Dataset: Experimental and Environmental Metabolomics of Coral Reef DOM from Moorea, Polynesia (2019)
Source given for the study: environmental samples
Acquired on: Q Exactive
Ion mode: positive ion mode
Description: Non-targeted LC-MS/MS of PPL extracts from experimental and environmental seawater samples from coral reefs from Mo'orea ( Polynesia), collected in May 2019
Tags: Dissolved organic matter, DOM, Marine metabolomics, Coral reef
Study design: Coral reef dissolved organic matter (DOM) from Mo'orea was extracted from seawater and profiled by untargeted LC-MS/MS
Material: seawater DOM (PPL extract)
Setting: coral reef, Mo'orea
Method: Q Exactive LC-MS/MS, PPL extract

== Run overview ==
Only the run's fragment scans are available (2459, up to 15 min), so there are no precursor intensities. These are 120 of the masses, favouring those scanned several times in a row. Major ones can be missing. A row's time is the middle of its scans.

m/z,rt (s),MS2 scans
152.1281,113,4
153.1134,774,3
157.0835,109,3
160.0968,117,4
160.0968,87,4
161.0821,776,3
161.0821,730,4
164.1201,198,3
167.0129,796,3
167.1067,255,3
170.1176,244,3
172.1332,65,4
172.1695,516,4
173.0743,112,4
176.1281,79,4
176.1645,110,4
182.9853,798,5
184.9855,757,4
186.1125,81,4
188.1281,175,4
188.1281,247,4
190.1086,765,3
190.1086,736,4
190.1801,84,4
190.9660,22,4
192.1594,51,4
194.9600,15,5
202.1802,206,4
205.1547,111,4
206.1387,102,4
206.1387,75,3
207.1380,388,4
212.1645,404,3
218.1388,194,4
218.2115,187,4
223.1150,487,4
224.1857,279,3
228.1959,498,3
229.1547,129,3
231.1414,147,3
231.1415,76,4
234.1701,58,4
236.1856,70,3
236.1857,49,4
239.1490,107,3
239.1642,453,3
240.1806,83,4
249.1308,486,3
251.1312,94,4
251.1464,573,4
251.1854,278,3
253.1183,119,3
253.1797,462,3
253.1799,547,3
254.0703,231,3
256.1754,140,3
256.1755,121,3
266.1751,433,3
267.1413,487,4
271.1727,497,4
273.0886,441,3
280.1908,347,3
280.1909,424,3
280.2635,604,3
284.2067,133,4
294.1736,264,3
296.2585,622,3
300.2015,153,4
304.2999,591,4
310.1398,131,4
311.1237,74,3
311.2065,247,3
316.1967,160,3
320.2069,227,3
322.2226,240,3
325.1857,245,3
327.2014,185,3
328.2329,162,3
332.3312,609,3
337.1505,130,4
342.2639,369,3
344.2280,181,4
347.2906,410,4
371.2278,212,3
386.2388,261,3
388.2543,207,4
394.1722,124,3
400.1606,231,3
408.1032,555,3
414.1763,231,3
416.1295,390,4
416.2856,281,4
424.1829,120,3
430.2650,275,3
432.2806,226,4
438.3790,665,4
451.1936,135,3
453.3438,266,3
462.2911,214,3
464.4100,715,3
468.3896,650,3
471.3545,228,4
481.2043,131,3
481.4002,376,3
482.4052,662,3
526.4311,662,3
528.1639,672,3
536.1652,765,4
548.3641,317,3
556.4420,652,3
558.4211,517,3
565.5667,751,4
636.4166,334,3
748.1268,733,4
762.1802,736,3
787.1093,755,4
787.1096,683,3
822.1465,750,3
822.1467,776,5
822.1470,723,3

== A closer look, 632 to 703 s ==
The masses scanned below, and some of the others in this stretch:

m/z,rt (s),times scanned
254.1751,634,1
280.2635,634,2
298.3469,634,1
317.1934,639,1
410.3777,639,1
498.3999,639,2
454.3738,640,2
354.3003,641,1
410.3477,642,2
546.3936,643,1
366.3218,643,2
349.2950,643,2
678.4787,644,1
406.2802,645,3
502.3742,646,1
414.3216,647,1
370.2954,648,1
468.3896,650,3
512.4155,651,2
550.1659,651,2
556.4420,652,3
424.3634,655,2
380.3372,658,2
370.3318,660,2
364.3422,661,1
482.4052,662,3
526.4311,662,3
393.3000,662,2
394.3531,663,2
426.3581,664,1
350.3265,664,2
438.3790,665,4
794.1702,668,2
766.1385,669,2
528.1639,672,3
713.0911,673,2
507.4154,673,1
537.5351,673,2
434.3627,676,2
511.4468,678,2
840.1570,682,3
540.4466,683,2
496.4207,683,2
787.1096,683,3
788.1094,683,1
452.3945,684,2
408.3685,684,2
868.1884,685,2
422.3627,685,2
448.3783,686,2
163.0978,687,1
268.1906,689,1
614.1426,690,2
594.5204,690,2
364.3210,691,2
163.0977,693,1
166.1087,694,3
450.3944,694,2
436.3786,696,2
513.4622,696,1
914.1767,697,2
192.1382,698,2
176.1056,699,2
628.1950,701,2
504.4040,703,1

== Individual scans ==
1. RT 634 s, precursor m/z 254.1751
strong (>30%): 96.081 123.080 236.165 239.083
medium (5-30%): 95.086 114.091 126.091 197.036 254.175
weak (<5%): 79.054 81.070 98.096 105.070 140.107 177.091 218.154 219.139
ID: Ion formula C14H24NO3+; adduct and structure open.
Peak assignments: 95.086 C7H11+; 96.081 C6H10N+; 98.096 C6H12N+; 114.091 C6H12NO+; 123.080 C8H11O+; 126.091 C7H12NO+; 140.107 C8H14NO+; 236.165 C14H22NO2+; 254.175 C14H24NO3+ (precursor)

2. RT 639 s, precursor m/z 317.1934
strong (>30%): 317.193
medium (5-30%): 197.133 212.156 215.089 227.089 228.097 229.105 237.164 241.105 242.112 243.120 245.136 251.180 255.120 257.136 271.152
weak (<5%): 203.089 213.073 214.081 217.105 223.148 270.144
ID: Losses from the precursor: C2H6O to 271.152. Candidate ion formulas, none certain: C20H29OS+, score 0.85. If C20H29OS+: assigned product ions: 271.152 C18H23S+, 257.136 C17H21S+, 255.120 C17H19S+, 251.180 C19H23+, 245.136 C16H21S+, 243.120 C16H19S+, 237.164 C18H21+, 229.105 C15H17S+, 223.148 C17H19+, 217.105 C14H17S+, 215.089 C14H15S+, 203.089 C13H15S+, 197.133 C15H17+. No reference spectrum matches.

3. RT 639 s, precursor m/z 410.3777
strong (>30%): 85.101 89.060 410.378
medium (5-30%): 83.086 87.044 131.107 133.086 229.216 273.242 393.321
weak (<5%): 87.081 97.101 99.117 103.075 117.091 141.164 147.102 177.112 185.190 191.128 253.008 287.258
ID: Low-mass fragments fit 141.164 C10H21+, 133.086 C6H13O3+, 131.107 C7H15O2+, 99.117 C7H15+, 89.060 C4H9O2+, 87.044 C4H7O2+, 85.101 C6H13+, 83.086 C6H11+. Commonly read as 89.060 (polyethylene glycol unit), though other structures fit. No confident formula. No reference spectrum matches.

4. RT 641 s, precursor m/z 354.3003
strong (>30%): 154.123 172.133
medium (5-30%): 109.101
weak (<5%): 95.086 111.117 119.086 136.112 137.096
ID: Tentatively 2-[1-[(dodecanoylamino)methyl]cyclohexyl]acetic acid, CCCCCCCCCCCC(=O)NCC1(CC(=O)O)CCCCC1 or a related isomer (C21H39NO3, [M+H]+).
Peak assignments: 109.101 C8H13+; 137.096 C9H13O+; 154.123 C9H16NO+; 172.133 C9H18NO2+

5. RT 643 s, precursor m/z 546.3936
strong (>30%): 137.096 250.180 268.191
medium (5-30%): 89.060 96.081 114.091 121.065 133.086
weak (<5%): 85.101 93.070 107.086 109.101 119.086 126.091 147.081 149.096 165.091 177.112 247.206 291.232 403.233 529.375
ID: Low-mass fragments fit 137.096 C9H13O+, 133.086 C6H13O3+, 121.065 C8H9O+, 114.091 C6H12NO+, 96.081 C6H10N+, 89.060 C4H9O2+. Candidate ion formulas, none certain: C36H52NO3+, score 0.46. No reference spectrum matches.

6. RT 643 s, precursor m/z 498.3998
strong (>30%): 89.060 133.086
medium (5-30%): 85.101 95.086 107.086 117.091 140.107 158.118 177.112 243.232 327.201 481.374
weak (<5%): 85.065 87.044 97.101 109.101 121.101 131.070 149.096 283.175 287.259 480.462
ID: Tentatively CCCCCCCCCCCOCCOCCOCCOCCOCCOCCOCCO or a related isomer (C25H52O8, [M+NH4]+). Class: Organooxygen compounds.
Possible structures for C25H52O8 [M+NH4]+ (probability): CCCCCCCCCCCOCCOCCOCCOCCOCCOCCOCCO, p=37%; not listed, p=63%
Peak assignments: 85.065 C5H9O+; 85.101 C6H13+; 87.044 C4H7O2+; 89.060 C4H9O2+; 95.086 C7H11+; 97.101 C7H13+; 107.086 C8H11+; 109.101 C8H13+; 117.091 C6H13O2+; 121.101 C9H13+; 131.070 C6H11O3+; 133.086 C6H13O3+; 149.096 C10H13O+; 158.118 C8H16NO2+; 177.112 C8H17O4+; 243.232 C15H31O2+; 283.175 C12H27O7+; 327.201 C14H31O8+; 481.374 C25H53O8+

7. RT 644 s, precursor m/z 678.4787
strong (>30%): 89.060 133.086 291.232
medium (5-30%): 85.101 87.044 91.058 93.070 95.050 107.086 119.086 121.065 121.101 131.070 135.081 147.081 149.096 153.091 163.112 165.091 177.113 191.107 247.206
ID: Tentatively CCCCCCCCCc1ccc(OCCOCCOCCOCCOCCOCCOCCOCCOCCOCCO)cc1 or a related isomer (C35H64O11, [M+NH4]+).
Possible structures for C35H64O11 [M+NH4]+ (probability): CCCCCCCCCc1ccc(OCCOCCOCCOCCOCCOCCOCCOCCOCCOCCO)cc1, p=17%; CCCCCCC(C)(C)c1ccc(OCCOCCOCCOCCOCCOCCOCCOCCOCCOCCO)cc1, p=14%; CC(C)CC(C)CC(C)c1ccc(OCCOCCOCCOCCOCCOCCOCCOCCOCCOCCO)cc1, p=6%; not listed, p=63%
Peak assignments: 85.101 C6H13+; 87.044 C4H7O2+; 89.060 C4H9O2+; 93.070 C7H9+; 95.050 C6H7O+; 107.086 C8H11+; 119.086 C9H11+; 121.065 C8H9O+; 121.101 C9H13+; 131.070 C6H11O3+; 133.086 C6H13O3+; 135.081 C9H11O+; 147.081 C10H11O+; 149.096 C10H13O+; 153.091 C9H13O2+; 163.112 C11H15O+; 165.091 C10H13O2+; 177.113 C8H17O4+; 191.107 C12H15O2+; 247.206 C17H27O+; 291.232 C19H31O2+

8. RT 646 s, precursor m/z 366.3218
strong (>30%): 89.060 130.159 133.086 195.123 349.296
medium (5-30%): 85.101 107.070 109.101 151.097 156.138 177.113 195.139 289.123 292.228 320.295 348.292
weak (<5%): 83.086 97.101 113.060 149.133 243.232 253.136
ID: Losses from the precursor: NH3 to 349.296. Low-mass fragments fit 156.138 C9H18NO+, 151.097 C6H15O4+, 133.086 C6H13O3+, 130.159 C8H20N+, 109.101 C8H13+, 107.070 C4H11O3+, 89.060 C4H9O2+, 85.101 C6H13+. Commonly read as 133.086 (polyethylene glycol unit), 89.060 (polyethylene glycol unit), though other structures fit. No confident formula. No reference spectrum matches.

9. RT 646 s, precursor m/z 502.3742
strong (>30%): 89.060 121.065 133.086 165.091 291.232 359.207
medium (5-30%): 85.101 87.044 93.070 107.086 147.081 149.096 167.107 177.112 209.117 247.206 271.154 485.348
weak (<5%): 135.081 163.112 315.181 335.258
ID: C27H52NO7+; most likely C27H48O7 as [M+NH4]+. No structure assigned.
Possible structures for C27H48O7 [M+NH4]+ (probability): CCCCCCC(C)(C)c1ccc(OCCOCCOCCOCCOCCOCCO)cc1, p=21%; CCCCCCCCCc1ccc(OCCOCCOCCOCCOCCOCCO)cc1, p=14%; not listed, p=65%
Peak assignments: 85.101 C6H13+; 87.044 C4H7O2+; 93.070 C7H9+; 107.086 C8H11+; 121.065 C8H9O+; 135.081 C9H11O+; 147.081 C10H11O+; 149.096 C10H13O+; 165.091 C10H13O2+; 167.107 C10H15O2+; 209.117 C12H17O3+; 247.206 C17H27O+; 271.154 C14H23O5+; 359.207 C18H31O7+; 485.348 C27H49O7+

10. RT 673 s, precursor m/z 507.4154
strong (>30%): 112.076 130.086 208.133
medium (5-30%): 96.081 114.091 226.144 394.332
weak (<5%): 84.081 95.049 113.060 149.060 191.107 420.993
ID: Best ion formula, uncertain: C30H55N2O4+. This scan alone may not settle the call.
Peak assignments: 96.081 C6H10N+; 112.076 C6H10NO+; 114.091 C6H12NO+; 130.086 C6H12NO2+; 191.107 C12H15O2+; 208.133 C12H18NO2+; 226.144 C12H20NO3+; 394.332 C24H44NO3+

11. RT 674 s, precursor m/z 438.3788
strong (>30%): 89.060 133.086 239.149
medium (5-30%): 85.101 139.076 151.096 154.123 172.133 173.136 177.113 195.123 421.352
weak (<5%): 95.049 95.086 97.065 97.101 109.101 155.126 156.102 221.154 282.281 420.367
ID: C23H52NO6+; most likely C23H48O6 as [M+NH4]+. No structure assigned.
Peak assignments: 85.101 C6H13+; 97.065 C6H9O+; 139.076 C8H11O2+; 151.096 C6H15O4+; 154.123 C9H16NO+; 156.102 C8H14NO2+; 172.133 C9H18NO2+; 195.123 C8H19O5+; 239.149 C10H23O6+; 421.352 C23H49O6+

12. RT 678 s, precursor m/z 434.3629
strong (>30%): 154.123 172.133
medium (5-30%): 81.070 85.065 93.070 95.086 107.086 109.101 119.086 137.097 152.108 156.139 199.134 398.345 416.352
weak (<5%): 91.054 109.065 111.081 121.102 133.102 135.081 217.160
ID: Ion formula C27H48NO3+; adduct and structure open.
Peak assignments: 81.070 C6H9+; 85.065 C5H9O+; 91.054 C7H7+; 93.070 C7H9+; 95.086 C7H11+; 107.086 C8H11+; 109.065 C7H9O+; 109.101 C8H13+; 119.086 C9H11+; 121.102 C9H13+; 133.102 C10H13+; 137.097 C9H13O+; 152.108 C9H14NO+; 154.123 C9H16NO+; 156.139 C9H18NO+; 172.133 C9H18NO2+; 199.134 C11H19O3+; 416.352 C27H46NO2+

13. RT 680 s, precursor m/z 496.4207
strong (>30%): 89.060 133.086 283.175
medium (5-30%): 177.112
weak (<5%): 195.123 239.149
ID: C26H58NO7+; most likely C26H54O7 as [M+NH4]+. No structure assigned.
Peak assignments: 195.123 C8H19O5+; 239.149 C10H23O6+; 283.175 C12H27O7+

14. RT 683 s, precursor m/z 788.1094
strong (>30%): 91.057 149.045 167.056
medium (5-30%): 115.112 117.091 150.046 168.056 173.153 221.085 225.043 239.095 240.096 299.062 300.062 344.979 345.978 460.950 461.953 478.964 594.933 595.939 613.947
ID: Low-mass fragments fit 173.153 C10H21O2+, 149.045 C5H9O5+, 117.091 C6H13O2+, 115.112 C7H15O+. No confident formula. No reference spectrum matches.

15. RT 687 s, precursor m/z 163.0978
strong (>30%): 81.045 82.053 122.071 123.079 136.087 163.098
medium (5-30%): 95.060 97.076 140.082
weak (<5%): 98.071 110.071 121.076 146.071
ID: Ion formula C8H11N4+; adduct and structure open.
Peak assignments: 81.045 C4H5N2+; 95.060 C5H7N2+; 97.076 C5H9N2+; 122.071 C6H8N3+; 123.079 C6H9N3+•; 136.087 C7H10N3+; 163.098 C8H11N4+ (precursor)

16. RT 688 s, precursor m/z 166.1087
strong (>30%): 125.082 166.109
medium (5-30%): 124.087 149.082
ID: Ion formula C7H12N5+; adduct and structure open.
Peak assignments: 124.087 C6H10N3+; 125.082 C5H9N4+; 149.082 C7H9N4+; 166.109 C7H12N5+ (precursor)

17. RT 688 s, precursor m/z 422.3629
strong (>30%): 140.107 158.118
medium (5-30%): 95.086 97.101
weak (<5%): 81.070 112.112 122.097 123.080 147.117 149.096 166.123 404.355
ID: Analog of FA 18:1 amide of gamma-aminobutyric acid; mass difference +54.0470, +C4H6. Likely C26H47NO3, observed as [M+H]+. The link is tentative.
Peak assignments: 81.070 C6H9+; 95.086 C7H11+; 97.101 C7H13+; 140.107 C8H14NO+; 147.117 C11H15+; 158.118 C8H16NO2+

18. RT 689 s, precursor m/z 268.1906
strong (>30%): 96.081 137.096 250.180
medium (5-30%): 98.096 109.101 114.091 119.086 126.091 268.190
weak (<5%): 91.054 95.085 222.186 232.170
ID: Ion formula C15H26NO3+; adduct and structure open.
Peak assignments: 96.081 C6H10N+; 98.096 C6H12N+; 109.101 C8H13+; 114.091 C6H12NO+; 119.086 C9H11+; 126.091 C7H12NO+; 137.096 C9H13O+; 250.180 C15H24NO2+; 268.190 C15H26NO3+ (precursor)

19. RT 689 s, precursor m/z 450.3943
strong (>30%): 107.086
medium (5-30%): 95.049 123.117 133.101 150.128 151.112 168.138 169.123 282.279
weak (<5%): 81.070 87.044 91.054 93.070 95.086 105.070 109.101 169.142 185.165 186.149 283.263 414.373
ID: Best ion formula, uncertain: C28H52NO3+.
Peak assignments: 95.049 C6H7O+; 107.086 C8H11+; 123.117 C9H15+; 133.101 C10H13+; 150.128 C10H16N+; 151.112 C10H15O+; 168.138 C10H18NO+; 169.123 C10H17O2+; 282.279 C18H36NO+; 414.373 C28H48NO+

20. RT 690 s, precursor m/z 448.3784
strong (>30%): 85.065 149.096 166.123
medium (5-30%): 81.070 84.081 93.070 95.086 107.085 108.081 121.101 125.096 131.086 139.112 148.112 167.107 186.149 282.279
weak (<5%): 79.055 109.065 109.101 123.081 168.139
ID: Ion formula C28H50NO3+; adduct and structure open.
Peak assignments: 79.055 C6H7+; 81.070 C6H9+; 84.081 C5H10N+; 85.065 C5H9O+; 93.070 C7H9+; 95.086 C7H11+; 107.085 C8H11+; 108.081 C7H10N+; 109.065 C7H9O+; 121.101 C9H13+; 123.081 C8H11O+; 125.096 C8H13O+; 131.086 C10H11+; 139.112 C9H15O+; 148.112 C10H14N+; 149.096 C10H13O+; 166.123 C10H16NO+; 167.107 C10H15O2+; 168.139 C10H18NO+; 186.149 C10H20NO2+; 282.279 C18H36NO+

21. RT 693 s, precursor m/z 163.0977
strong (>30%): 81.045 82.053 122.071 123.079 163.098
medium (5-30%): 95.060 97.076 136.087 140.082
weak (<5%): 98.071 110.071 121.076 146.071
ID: Ion formula C8H11N4+; adduct and structure open.
Peak assignments: 81.045 C4H5N2+; 95.060 C5H7N2+; 97.076 C5H9N2+; 122.071 C6H8N3+; 123.079 C6H9N3+•; 136.087 C7H10N3+; 163.098 C8H11N4+ (precursor)

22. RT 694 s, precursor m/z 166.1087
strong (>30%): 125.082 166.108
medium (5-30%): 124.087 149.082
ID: Ion formula C7H12N5+; adduct and structure open.
Peak assignments: 124.087 C6H10N3+; 125.082 C5H9N4+; 149.082 C7H9N4+; 166.108 C7H12N5+ (precursor)

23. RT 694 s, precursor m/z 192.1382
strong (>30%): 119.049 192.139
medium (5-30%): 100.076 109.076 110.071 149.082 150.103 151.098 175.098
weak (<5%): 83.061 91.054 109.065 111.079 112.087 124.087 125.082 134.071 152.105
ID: Ion formula C12H18NO+; adduct and structure open.
Peak assignments: 100.076 C5H10NO+; 119.049 C8H7O+; 192.139 C12H18NO+ (precursor)

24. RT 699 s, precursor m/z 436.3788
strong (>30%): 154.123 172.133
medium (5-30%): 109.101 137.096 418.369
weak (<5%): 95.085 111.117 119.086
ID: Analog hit: FA 18:1 amide of gamma-aminobutyric acid | [M+H]+ | delta +68.0626 | +C5H8. Formula C27H49NO3, [M+H]+. Treat the relationship as a lead only.
Peak assignments: 95.085 C7H11+; 109.101 C8H13+; 137.096 C9H13O+; 154.123 C9H16NO+; 172.133 C9H18NO2+

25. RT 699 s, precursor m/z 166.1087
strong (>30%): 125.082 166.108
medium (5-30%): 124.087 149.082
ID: Ion formula C7H12N5+; adduct and structure open.
Peak assignments: 124.087 C6H10N3+; 125.082 C5H9N4+; 149.082 C7H9N4+; 166.108 C7H12N5+ (precursor)

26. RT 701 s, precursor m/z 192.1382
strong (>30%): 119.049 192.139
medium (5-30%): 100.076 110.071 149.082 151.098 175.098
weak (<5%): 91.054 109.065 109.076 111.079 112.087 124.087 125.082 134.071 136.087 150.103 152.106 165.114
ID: Ion formula C12H18NO+; adduct and structure open.
Peak assignments: 100.076 C5H10NO+; 119.049 C8H7O+; 192.139 C12H18NO+ (precursor)

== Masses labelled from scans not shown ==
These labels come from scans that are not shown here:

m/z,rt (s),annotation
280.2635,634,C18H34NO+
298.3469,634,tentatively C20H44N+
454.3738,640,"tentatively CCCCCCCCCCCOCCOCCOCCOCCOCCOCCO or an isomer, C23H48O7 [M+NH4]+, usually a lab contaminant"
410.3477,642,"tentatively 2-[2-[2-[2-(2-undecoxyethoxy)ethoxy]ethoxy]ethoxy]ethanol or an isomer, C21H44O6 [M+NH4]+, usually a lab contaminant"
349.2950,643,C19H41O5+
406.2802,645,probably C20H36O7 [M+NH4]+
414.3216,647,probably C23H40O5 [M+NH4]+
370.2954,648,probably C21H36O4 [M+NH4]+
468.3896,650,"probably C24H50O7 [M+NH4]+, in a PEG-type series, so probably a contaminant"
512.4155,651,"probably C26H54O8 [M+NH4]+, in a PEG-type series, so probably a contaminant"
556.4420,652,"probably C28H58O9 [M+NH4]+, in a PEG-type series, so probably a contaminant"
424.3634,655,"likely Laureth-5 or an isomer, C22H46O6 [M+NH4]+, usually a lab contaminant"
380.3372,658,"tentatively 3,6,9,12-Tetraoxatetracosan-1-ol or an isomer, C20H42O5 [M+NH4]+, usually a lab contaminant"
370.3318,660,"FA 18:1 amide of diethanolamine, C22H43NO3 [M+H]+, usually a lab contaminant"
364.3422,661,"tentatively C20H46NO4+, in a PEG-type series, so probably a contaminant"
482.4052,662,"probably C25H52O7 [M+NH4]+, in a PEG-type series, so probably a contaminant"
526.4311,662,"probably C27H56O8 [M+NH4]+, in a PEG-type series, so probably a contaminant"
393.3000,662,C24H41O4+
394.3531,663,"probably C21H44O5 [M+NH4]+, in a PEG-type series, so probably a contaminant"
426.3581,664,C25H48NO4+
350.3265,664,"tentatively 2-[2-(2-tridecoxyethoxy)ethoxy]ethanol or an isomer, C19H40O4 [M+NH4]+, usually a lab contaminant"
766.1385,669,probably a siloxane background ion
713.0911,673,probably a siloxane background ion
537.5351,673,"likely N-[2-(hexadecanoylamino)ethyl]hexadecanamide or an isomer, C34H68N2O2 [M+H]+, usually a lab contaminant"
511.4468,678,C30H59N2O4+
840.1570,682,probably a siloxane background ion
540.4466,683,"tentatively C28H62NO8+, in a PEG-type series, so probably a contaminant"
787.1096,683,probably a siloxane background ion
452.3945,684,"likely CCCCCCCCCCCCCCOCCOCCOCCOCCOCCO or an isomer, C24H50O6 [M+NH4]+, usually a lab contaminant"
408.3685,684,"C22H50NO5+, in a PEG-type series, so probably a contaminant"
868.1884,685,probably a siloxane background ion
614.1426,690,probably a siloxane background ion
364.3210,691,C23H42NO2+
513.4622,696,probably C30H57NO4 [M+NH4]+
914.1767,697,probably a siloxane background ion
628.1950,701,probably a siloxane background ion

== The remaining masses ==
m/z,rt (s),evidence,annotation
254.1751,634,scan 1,C14H24NO3+
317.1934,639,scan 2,unknown
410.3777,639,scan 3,unknown
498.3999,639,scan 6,"tentatively CCCCCCCCCCCOCCOCCOCCOCCOCCOCCOCCO or an isomer, C25H52O8 [M+NH4]+, usually a lab contaminant"
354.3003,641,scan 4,"tentatively 2-[1-[(dodecanoylamino)methyl]cyclohexyl]acetic acid or an isomer, C21H39NO3 [M+H]+"
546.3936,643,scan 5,unknown
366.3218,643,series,"probably an ethoxylated polymer, in a series with steps of C2H4O"
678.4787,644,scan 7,"tentatively CCCCCCCCCc1ccc(OCCOCCOCCOCCOCCOCCOCCOCCOCCOCCO)cc1 or an isomer, C35H64O11 [M+NH4]+, usually a lab contaminant"
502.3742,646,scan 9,probably C27H48O7 [M+NH4]+
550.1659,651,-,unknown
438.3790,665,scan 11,"probably C23H48O6 [M+NH4]+, in a PEG-type series, so probably a contaminant"
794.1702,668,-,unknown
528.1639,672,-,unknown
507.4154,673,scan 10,tentatively C30H55N2O4+
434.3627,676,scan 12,C27H48NO3+
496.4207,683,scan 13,"probably C26H54O7 [M+NH4]+, in a PEG-type series, so probably a contaminant"
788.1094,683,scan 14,unknown
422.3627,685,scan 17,probably C26H47NO3 [M+H]+
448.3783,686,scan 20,C28H50NO3+
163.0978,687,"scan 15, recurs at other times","C8H11N4+ (perhaps background, or a peak's tail)"
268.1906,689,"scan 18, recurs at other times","C15H26NO3+ (perhaps background, or a peak's tail)"
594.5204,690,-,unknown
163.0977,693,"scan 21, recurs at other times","C8H11N4+ (perhaps background, or a peak's tail)"
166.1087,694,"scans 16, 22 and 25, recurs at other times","C7H12N5+ (perhaps background, or a peak's tail)"
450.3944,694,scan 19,tentatively C28H52NO3+
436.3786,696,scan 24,probably C27H49NO3 [M+H]+
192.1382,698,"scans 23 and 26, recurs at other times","C12H18NO+ (perhaps background, or a peak's tail)"
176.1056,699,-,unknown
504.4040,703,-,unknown